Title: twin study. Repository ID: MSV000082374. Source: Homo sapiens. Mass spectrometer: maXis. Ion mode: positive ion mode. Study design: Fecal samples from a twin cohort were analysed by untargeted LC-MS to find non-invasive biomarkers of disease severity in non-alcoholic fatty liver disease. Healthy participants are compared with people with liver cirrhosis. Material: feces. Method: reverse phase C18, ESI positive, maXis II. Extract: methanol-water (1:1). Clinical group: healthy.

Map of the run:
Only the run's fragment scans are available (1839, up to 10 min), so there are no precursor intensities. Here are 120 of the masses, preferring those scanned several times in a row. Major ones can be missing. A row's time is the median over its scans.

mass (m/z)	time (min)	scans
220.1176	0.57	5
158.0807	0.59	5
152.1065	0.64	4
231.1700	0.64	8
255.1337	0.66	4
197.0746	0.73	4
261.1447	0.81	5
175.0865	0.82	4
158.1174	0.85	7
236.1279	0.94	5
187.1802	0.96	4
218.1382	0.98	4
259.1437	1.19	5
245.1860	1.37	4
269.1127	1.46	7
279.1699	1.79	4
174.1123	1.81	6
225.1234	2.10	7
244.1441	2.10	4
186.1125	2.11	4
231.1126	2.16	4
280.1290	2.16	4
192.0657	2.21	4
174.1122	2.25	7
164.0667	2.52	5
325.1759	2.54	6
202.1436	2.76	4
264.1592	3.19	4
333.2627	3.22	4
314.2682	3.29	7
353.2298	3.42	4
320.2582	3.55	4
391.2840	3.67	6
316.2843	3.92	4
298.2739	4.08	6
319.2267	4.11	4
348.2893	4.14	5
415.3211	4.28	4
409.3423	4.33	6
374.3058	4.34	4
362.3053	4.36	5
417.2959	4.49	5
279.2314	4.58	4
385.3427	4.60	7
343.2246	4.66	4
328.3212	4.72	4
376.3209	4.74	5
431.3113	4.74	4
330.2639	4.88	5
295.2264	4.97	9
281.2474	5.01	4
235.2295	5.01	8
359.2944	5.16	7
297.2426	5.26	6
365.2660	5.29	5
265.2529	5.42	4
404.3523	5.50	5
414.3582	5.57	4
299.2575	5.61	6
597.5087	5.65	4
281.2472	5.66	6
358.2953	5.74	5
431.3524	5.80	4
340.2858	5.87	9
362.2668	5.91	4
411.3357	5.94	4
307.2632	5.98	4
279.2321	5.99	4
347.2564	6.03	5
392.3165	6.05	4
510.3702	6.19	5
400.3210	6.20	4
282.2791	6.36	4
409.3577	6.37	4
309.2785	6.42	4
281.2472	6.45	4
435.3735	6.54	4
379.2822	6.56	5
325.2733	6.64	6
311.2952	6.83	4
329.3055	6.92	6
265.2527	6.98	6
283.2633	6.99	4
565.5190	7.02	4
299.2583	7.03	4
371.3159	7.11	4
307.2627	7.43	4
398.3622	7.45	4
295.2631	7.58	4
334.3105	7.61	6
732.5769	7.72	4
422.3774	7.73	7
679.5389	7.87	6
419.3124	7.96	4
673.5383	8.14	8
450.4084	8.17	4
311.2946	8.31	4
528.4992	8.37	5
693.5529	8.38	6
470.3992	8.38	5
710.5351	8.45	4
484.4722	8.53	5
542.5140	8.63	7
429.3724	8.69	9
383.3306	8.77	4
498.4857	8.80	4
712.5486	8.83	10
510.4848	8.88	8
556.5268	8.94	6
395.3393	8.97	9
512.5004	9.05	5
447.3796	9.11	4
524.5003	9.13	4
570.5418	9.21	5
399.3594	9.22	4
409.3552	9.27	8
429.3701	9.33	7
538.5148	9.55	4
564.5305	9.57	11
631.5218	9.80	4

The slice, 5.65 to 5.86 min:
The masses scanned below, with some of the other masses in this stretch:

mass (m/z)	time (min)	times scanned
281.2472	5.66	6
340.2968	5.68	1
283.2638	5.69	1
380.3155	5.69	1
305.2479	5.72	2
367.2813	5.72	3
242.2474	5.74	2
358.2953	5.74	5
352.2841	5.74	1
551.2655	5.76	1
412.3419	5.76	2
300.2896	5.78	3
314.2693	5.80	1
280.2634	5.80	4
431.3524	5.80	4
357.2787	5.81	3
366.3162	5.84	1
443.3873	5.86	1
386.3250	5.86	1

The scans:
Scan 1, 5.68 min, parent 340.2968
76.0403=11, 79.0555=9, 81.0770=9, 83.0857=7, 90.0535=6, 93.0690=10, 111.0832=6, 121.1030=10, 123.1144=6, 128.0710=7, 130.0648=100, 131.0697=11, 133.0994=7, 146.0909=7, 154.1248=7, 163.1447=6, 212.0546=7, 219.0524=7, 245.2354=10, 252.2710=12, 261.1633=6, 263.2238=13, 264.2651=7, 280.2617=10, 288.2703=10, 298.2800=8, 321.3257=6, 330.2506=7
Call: Low-mass fragments fit 130.0648 C9H8N+, 128.0710 C6H10NO2+, 93.0690 C7H9+, 83.0857 C6H11+. Possible markers: 130.0648 (indole methylene). No formula scored well. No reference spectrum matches.

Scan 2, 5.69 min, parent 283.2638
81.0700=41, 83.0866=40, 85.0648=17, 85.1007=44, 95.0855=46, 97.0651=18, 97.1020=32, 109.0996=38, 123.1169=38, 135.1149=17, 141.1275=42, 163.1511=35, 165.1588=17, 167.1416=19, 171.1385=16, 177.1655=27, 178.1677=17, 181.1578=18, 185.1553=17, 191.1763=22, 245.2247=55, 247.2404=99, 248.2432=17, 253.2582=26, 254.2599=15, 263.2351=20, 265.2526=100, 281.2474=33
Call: Likely the lipid FA 18:1 (C18H34O2, [M+H]+).
Peak formulas, by exact mass:
  m/z 265.2526 C18H33O+ (H2O lost)
  m/z 247.2404 C18H31+ (2 H2O lost)
  m/z 181.1578 C12H21O+ (C6H14O lost)
  m/z 171.1385 C10H19O2+ (C8H16 lost)
  m/z 167.1416 C11H19O+ (C7H16O lost)
  m/z 141.1275 C9H17O+ (C9H18O lost)
  m/z 123.1169 C9H15+ (C9H20O2 lost)
  m/z 97.1020 C7H13+ (C11H22O2 lost)
  m/z 97.0651 C6H9O+ (C12H26O lost)
  m/z 95.0855 C7H11+ (C11H24O2 lost)
  m/z 85.1007 C6H13+ (C12H22O2 lost)
  m/z 85.0648 C5H9O+ (C13H26O lost)
  m/z 81.0700 C6H9+

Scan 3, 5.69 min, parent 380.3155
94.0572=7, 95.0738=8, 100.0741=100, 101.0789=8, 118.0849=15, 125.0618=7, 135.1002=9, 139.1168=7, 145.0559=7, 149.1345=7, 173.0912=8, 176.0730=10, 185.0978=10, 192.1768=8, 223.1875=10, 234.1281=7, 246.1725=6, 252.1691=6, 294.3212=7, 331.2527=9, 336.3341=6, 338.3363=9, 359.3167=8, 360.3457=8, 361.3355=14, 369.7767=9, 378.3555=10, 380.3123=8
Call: The ion is C23H42NO3+. Some main peaks are unassigned, so the spectrum may be mixed.

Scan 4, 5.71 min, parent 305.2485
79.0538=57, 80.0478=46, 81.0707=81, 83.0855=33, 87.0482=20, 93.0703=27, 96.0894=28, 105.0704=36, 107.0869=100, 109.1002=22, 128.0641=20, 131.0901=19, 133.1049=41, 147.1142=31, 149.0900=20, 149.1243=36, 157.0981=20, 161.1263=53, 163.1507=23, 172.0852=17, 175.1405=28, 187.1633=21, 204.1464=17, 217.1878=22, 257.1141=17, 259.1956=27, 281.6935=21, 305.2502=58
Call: Comes out with scan 2, and the two masses fit one molecule, C18H34O2, as [M+H]+ there and [M+Na]+ here. From this scan alone: The ion is C20H33O2+.

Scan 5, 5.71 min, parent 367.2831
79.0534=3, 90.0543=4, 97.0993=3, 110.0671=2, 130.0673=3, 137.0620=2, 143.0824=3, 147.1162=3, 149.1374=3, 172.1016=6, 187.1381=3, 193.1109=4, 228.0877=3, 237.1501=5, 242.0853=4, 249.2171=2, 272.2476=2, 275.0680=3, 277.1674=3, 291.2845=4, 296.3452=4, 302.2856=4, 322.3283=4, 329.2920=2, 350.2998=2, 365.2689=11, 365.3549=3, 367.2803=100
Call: Low-mass fragments fit 147.1162 C11H15+, 90.0543 C3H8NO2+, 79.0534 C6H7+. No formula scored well. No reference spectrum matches.

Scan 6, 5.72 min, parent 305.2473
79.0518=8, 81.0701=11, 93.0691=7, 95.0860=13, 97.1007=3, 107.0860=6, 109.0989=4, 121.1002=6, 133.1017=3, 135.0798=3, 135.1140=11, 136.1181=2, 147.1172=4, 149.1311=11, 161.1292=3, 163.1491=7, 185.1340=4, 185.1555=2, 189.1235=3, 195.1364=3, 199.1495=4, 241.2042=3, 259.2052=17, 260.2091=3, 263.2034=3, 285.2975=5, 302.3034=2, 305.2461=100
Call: Elutes with scan 2, and together they fit one molecule, C18H34O2, as [M+H]+ there and [M+Na]+ here. From this scan alone: The ion is C20H33O2+.

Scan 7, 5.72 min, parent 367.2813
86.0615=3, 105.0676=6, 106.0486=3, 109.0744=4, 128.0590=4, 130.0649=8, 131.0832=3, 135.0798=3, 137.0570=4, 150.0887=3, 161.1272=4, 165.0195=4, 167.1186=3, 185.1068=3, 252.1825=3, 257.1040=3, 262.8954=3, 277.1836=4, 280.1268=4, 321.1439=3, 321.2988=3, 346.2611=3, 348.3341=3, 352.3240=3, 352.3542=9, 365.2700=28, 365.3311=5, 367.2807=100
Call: Low-mass fragments fit 167.1186 C9H15N2O+, 130.0649 C9H8N+, 106.0486 C3H8NO3+. Possible markers: 130.0649 (indole methylene). No formula scored well. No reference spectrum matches.

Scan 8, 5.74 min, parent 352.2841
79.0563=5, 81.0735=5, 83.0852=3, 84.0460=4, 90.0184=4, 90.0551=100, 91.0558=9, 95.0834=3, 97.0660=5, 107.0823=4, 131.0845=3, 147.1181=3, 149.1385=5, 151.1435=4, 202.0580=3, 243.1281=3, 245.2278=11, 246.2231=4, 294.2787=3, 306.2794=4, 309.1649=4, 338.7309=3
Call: Tentatively the lipid FA 18:2 amide of alanine (C21H37NO3, [M+H]+).
Peak formulas, by exact mass:
  m/z 306.2794 C20H36NO+ (CH2O2 lost)
  m/z 90.0551 C3H8NO2+

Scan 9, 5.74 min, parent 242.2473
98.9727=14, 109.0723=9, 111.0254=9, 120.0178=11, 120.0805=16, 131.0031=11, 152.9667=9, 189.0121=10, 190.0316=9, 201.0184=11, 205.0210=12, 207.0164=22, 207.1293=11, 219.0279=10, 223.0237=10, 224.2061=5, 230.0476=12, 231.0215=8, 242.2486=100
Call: Tentative composition C15H32NO+. This scan alone may not settle the call.

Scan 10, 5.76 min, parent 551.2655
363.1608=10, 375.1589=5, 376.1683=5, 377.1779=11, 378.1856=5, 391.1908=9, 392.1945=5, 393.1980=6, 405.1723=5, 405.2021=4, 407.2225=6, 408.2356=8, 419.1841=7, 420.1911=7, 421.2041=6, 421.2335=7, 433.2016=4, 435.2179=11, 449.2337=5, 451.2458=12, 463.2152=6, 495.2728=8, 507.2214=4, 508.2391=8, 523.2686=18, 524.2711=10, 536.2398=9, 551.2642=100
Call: Neutral losses: CO to 523.2686. No formula scored well. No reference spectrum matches.

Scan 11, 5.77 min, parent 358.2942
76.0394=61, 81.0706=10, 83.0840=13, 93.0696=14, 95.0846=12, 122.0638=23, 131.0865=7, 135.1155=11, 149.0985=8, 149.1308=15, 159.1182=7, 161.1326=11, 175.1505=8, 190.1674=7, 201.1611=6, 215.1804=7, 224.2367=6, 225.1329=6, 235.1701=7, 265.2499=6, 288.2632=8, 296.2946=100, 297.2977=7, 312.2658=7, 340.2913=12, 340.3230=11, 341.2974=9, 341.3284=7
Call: Tentative composition C20H40NO4+.
Peak formulas, by exact mass:
  m/z 296.2946 C19H38NO+ (CH2O3 lost)
  m/z 224.2367 C15H30N+ (C5H10O4 lost)
  m/z 161.1326 C12H17+
  m/z 135.1155 C10H15+
  m/z 95.0846 C7H11+
  m/z 93.0696 C7H9+
  m/z 81.0706 C6H9+
  m/z 76.0394 C2H6NO2+

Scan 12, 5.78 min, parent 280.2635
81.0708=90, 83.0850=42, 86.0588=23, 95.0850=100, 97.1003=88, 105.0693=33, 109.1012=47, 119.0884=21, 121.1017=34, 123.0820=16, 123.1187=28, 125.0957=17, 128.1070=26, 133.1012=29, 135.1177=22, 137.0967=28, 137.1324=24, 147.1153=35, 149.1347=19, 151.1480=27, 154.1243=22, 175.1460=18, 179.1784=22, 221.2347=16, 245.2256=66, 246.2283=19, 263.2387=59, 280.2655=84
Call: Neutral losses: H2O + NH3 to 245.2256. Low-mass fragments fit 151.1480 C11H19+, 137.1324 C10H17+, 137.0967 C9H13O+, 121.1017 C9H13+, 109.1012 C8H13+, 97.1003 C7H13+, 95.0850 C7H11+, 86.0588 C4H8NO+, 83.0850 C6H11+. No formula scored well. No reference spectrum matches.

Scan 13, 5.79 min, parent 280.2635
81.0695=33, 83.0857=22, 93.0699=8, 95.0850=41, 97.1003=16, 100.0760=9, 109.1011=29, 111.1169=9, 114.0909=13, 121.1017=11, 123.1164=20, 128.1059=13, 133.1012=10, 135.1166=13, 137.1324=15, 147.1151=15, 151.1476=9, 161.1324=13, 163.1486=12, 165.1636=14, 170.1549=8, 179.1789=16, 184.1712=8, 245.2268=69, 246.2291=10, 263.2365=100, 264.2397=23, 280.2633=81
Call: Tentatively the lipid FA 18:2 amide (C18H33NO, [M+H]+).
Peak formulas, by exact mass:
  m/z 280.2633 precursor
  m/z 263.2365 C18H31O+ (NH3 lost)
  m/z 245.2268 C18H29+ (H2O + NH3 lost)
  m/z 179.1789 C13H23+ (C5H11NO lost)
  m/z 165.1636 C12H21+ (C6H13NO lost)
  m/z 163.1486 C12H19+ (C6H15NO lost)
  m/z 151.1476 C11H19+ (C7H15NO lost)
  m/z 137.1324 C10H17+ (C8H17NO lost)
  m/z 135.1166 C10H15+ (C8H19NO lost)
  m/z 133.1012 C10H13+
  m/z 128.1059 C7H14NO+ (C11H20 lost)
  m/z 123.1164 C9H15+ (C9H19NO lost)
  m/z 121.1017 C9H13+ (C9H21NO lost)
  m/z 114.0909 C6H12NO+ (C12H22 lost)
  m/z 111.1169 C8H15+ (C10H19NO lost)
  m/z 109.1011 C8H13+ (C10H21NO lost)
  m/z 100.0760 C5H10NO+ (C13H24 lost)
  m/z 97.1003 C7H13+ (C11H21NO lost)
  m/z 95.0850 C7H11+ (C11H23NO lost)
  m/z 93.0699 C7H9+ (C11H25NO lost)
  m/z 83.0857 C6H11+ (C12H23NO lost)
  m/z 81.0695 C6H9+ (C12H25NO lost)

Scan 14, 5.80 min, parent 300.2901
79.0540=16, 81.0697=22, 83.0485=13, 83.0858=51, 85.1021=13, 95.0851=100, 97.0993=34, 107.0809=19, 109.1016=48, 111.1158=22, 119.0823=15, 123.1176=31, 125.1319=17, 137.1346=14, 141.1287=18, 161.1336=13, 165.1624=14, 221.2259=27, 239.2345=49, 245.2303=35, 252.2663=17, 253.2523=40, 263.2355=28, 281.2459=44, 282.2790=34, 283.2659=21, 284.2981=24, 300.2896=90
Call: Likely formula C18H37NO2 ([M+H]+, ion C18H38NO2+).
Peak formulas, by exact mass:
  m/z 300.2896 precursor
  m/z 282.2790 C18H36NO+ (H2O lost)
  m/z 253.2523 C17H33O+ (CH5NO lost)
  m/z 252.2663 C17H34N+ (CH4O2 lost)
  m/z 221.2259 C16H29+
  m/z 125.1319 C9H17+ (C9H21NO2 lost)
  m/z 123.1176 C9H15+
  m/z 111.1158 C8H15+ (C10H23NO2 lost)
  m/z 109.1016 C8H13+
  m/z 95.0851 C7H11+
  m/z 83.0858 C6H11+
  m/z 83.0485 C5H7O+
  m/z 81.0697 C6H9+
  m/z 79.0540 C6H7+
Possible structures for C18H37NO2 [M+H]+ (probability):
  Palmitoylethanolamide, CCCCCCCCCCCCCCCC(=O)NCCO (0.20)
  2-aminoethyl hexadecanoate, CCCCCCCCCCCCCCCC(=O)OCCN (0.08)
  none of these (0.72)

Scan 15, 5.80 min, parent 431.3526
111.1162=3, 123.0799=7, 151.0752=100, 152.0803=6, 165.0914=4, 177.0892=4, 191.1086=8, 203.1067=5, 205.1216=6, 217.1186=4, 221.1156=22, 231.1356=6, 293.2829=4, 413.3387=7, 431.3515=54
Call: The ion is C28H47O3+. Likely class: Prenol lipids.
Peak formulas, by exact mass:
  m/z 431.3515 precursor
  m/z 413.3387 C28H45O2+ (H2O lost)
  m/z 221.1156 C13H17O3+
  m/z 205.1216 C13H17O2+
  m/z 203.1067 C13H15O2+
  m/z 165.0914 C10H13O2+
  m/z 151.0752 C9H11O2+
  m/z 123.0799 C8H11O+

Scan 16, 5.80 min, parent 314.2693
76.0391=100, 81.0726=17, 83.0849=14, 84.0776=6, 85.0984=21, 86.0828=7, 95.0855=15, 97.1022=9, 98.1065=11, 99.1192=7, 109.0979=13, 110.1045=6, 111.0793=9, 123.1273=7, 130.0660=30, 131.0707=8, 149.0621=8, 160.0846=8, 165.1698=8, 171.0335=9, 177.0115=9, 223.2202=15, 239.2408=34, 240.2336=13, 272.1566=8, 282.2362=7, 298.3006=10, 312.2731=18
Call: [M+H]+ of C18H35NO3; a weak lead is N-palmitoylglycine, CCCCCCCCCCCCCCCC(=O)NCC(=O)O or something close to it.

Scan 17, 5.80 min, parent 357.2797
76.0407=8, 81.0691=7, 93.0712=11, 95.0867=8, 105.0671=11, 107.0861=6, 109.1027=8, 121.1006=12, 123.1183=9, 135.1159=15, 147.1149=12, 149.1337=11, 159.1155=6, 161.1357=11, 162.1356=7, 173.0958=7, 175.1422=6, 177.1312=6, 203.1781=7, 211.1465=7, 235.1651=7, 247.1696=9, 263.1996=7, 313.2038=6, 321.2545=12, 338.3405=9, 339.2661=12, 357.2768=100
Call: The ion is C24H37O2+. This scan alone may not settle the call.

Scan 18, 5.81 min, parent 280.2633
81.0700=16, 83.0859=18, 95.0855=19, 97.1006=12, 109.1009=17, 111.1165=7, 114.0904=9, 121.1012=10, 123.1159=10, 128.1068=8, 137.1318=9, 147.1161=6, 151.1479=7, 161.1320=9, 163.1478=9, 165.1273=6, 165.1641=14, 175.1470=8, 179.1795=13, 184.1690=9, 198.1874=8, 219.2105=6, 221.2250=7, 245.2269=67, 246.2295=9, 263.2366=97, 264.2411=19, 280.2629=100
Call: The ion is C18H34NO+.
Peak formulas, by exact mass:
  m/z 280.2629 precursor
  m/z 263.2366 C18H31O+ (NH3 lost)
  m/z 245.2269 C18H29+ (H2O + NH3 lost)
  m/z 221.2250 C16H29+ (C2H5NO lost)
  m/z 219.2105 C16H27+ (C2H7NO lost)
  m/z 184.1690 C11H22NO+ (C7H12 lost)
  m/z 179.1795 C13H23+ (C5H11NO lost)
  m/z 165.1641 C12H21+ (C6H13NO lost)
  m/z 165.1273 C11H17O+ (C7H17N lost)
  m/z 163.1478 C12H19+ (C6H15NO lost)
  m/z 151.1479 C11H19+ (C7H15NO lost)
  m/z 147.1161 C11H15+
  m/z 137.1318 C10H17+ (C8H17NO lost)
  m/z 128.1068 C7H14NO+ (C11H20 lost)
  m/z 123.1159 C9H15+ (C9H19NO lost)
  m/z 121.1012 C9H13+ (C9H21NO lost)
  m/z 114.0904 C6H12NO+ (C12H22 lost)
  m/z 111.1165 C8H15+ (C10H19NO lost)
  m/z 109.1009 C8H13+ (C10H21NO lost)
  m/z 97.1006 C7H13+ (C11H21NO lost)
  m/z 95.0855 C7H11+ (C11H23NO lost)
  m/z 83.0859 C6H11+ (C12H23NO lost)
  m/z 81.0700 C6H9+ (C12H25NO lost)

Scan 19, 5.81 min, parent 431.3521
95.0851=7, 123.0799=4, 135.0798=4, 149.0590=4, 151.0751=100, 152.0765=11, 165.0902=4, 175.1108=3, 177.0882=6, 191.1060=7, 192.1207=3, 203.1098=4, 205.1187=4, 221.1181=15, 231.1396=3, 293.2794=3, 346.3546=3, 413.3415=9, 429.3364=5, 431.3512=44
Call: The ion is C28H47O3+. Likely class: Prenol lipids.
Peak formulas, by exact mass:
  m/z 431.3512 precursor
  m/z 413.3415 C28H45O2+ (H2O lost)
  m/z 221.1181 C13H17O3+
  m/z 191.1060 C12H15O2+
  m/z 165.0902 C10H13O2+
  m/z 151.0751 C9H11O2+
  m/z 135.0798 C9H11O+
  m/z 95.0851 C7H11+

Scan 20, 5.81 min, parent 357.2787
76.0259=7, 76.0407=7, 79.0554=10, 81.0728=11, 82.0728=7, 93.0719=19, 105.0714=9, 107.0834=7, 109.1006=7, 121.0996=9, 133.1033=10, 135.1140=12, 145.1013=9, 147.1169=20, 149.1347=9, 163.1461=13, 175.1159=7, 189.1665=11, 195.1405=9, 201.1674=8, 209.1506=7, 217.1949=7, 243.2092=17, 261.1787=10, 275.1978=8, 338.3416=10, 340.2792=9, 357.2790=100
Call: The ion is C24H37O2+.

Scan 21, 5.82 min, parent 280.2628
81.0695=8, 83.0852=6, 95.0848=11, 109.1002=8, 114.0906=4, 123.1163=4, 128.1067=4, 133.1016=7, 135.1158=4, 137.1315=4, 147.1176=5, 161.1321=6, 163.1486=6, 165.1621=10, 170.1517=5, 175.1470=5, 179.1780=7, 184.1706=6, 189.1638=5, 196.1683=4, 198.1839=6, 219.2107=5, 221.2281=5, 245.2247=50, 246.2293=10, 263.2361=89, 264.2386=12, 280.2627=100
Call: The ion is C18H34NO+.
Peak formulas, by exact mass:
  m/z 280.2627 precursor
  m/z 263.2361 C18H31O+ (NH3 lost)
  m/z 245.2247 C18H29+ (H2O + NH3 lost)
  m/z 219.2107 C16H27+ (C2H7NO lost)
  m/z 198.1839 C12H24NO+ (C6H10 lost)
  m/z 196.1683 C12H22NO+ (C6H12 lost)
  m/z 179.1780 C13H23+ (C5H11NO lost)
  m/z 163.1486 C12H19+ (C6H15NO lost)
  m/z 137.1315 C10H17+ (C8H17NO lost)
  m/z 135.1158 C10H15+ (C8H19NO lost)
  m/z 133.1016 C10H13+
  m/z 128.1067 C7H14NO+ (C11H20 lost)
  m/z 123.1163 C9H15+ (C9H19NO lost)
  m/z 114.0906 C6H12NO+ (C12H22 lost)
  m/z 109.1002 C8H13+ (C10H21NO lost)
  m/z 95.0848 C7H11+ (C11H23NO lost)
  m/z 83.0852 C6H11+ (C12H23NO lost)
  m/z 81.0695 C6H9+ (C12H25NO lost)

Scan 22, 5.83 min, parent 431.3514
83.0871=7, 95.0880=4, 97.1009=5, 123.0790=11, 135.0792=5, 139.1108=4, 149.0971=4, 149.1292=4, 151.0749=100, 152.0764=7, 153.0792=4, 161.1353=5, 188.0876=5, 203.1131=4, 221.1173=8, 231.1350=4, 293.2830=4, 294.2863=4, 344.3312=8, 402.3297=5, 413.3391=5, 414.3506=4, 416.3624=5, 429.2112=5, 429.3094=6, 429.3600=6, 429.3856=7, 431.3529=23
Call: The ion is C28H47O3+.
Peak formulas, by exact mass:
  m/z 431.3529 precursor
  m/z 413.3391 C28H45O2+ (H2O lost)
  m/z 221.1173 C13H17O3+
  m/z 151.0749 C9H11O2+
  m/z 139.1108 C9H15O+
  m/z 135.0792 C9H11O+
  m/z 123.0790 C8H11O+
  m/z 97.1009 C7H13+

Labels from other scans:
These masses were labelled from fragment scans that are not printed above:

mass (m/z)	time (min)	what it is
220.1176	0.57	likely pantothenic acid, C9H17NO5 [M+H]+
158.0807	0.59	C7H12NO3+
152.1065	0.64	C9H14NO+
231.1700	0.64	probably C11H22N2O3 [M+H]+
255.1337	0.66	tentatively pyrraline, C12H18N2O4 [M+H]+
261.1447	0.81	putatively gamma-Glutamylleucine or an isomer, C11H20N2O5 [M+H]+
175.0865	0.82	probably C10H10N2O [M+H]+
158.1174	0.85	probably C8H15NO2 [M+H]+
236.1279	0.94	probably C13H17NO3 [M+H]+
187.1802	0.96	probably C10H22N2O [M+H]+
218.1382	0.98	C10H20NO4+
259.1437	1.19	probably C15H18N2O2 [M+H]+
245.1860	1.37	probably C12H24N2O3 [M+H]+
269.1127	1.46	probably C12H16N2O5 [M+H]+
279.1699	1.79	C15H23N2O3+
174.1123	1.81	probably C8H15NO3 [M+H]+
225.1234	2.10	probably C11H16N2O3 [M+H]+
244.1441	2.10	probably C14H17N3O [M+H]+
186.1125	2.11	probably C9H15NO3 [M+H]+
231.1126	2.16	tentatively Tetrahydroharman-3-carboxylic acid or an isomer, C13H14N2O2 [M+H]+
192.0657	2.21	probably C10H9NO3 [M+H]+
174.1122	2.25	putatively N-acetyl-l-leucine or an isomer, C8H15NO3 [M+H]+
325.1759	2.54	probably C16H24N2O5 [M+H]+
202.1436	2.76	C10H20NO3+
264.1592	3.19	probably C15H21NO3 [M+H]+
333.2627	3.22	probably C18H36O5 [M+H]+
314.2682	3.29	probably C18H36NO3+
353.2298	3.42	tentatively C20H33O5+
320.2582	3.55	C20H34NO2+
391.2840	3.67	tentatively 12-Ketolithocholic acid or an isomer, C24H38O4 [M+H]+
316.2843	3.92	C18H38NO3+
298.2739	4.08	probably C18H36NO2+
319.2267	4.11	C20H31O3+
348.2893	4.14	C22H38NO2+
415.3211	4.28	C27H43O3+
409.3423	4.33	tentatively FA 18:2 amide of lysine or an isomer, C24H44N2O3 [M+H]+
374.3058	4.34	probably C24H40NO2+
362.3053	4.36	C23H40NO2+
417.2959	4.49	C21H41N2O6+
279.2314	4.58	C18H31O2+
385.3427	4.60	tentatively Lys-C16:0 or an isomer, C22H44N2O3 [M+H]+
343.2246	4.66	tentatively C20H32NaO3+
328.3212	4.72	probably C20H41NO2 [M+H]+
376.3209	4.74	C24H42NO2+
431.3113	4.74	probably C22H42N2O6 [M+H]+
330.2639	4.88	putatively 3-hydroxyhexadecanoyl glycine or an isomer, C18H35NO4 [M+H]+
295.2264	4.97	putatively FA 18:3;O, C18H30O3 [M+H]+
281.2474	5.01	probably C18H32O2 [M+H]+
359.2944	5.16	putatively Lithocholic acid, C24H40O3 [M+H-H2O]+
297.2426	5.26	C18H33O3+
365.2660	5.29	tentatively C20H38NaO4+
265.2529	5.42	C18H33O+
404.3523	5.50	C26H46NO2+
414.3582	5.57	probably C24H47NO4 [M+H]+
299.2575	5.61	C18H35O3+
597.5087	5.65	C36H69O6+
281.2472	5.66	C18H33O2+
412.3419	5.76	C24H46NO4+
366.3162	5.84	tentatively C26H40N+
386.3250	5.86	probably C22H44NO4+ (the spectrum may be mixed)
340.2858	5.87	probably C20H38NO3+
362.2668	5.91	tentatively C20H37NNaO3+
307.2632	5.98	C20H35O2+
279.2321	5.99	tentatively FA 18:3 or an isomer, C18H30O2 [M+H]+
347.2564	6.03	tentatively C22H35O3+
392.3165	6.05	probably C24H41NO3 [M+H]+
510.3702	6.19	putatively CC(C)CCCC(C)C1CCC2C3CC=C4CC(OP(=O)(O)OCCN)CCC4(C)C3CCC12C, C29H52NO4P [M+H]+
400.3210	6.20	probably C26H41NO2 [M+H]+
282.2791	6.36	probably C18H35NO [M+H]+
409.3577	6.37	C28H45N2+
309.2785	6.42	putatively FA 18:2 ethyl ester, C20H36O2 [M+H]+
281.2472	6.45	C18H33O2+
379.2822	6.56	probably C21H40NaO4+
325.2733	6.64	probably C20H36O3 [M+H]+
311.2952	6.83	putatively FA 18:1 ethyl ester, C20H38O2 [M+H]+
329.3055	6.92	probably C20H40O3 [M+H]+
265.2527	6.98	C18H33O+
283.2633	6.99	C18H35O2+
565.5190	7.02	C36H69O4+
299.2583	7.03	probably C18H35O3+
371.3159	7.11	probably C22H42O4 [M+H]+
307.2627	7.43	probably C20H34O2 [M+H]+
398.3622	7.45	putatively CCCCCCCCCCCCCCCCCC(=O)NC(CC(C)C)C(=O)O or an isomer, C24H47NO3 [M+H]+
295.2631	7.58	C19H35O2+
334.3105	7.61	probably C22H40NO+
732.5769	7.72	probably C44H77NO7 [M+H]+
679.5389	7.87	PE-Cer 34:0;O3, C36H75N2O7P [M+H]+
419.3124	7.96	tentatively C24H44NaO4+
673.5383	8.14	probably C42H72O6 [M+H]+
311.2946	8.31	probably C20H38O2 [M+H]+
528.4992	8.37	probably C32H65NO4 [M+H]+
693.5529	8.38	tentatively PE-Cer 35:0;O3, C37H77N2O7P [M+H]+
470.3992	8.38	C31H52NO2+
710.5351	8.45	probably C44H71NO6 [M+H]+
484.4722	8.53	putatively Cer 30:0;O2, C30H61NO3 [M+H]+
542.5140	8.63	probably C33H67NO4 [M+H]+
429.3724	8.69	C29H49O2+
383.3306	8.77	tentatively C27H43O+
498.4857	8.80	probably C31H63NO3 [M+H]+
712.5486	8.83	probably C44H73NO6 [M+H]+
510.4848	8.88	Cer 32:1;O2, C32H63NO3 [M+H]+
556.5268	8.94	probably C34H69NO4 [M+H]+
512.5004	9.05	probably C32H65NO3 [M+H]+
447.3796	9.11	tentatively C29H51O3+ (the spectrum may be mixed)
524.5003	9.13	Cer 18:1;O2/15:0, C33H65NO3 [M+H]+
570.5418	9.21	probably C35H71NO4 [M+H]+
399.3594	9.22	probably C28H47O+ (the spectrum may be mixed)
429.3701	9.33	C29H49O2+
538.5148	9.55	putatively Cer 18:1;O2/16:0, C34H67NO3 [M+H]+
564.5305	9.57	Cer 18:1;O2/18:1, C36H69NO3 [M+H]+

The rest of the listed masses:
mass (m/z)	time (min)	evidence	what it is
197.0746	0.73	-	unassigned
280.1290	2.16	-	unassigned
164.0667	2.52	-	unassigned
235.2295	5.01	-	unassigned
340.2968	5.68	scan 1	unassigned
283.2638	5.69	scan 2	likely FA 18:1, C18H34O2 [M+H]+
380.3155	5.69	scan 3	probably C23H42NO3+ (the spectrum may be mixed)
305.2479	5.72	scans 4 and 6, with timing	probably C20H33O2+, though it may just be [M+Na]+ of the molecule that gives 283.2638 (likely FA 18:1)
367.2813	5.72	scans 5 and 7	unassigned
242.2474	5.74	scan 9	tentatively C15H32NO+
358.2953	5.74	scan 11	tentatively C20H40NO4+
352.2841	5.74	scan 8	tentatively FA 18:2 amide of alanine, C21H37NO3 [M+H]+
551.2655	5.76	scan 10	unassigned
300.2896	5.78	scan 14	probably C18H37NO2 [M+H]+
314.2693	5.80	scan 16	tentatively N-palmitoylglycine or an isomer, C18H35NO3 [M+H]+
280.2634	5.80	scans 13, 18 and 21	tentatively FA 18:2 amide, C18H33NO [M+H]+
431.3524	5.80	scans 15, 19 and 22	C28H47O3+
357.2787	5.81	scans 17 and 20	probably C24H37O2+
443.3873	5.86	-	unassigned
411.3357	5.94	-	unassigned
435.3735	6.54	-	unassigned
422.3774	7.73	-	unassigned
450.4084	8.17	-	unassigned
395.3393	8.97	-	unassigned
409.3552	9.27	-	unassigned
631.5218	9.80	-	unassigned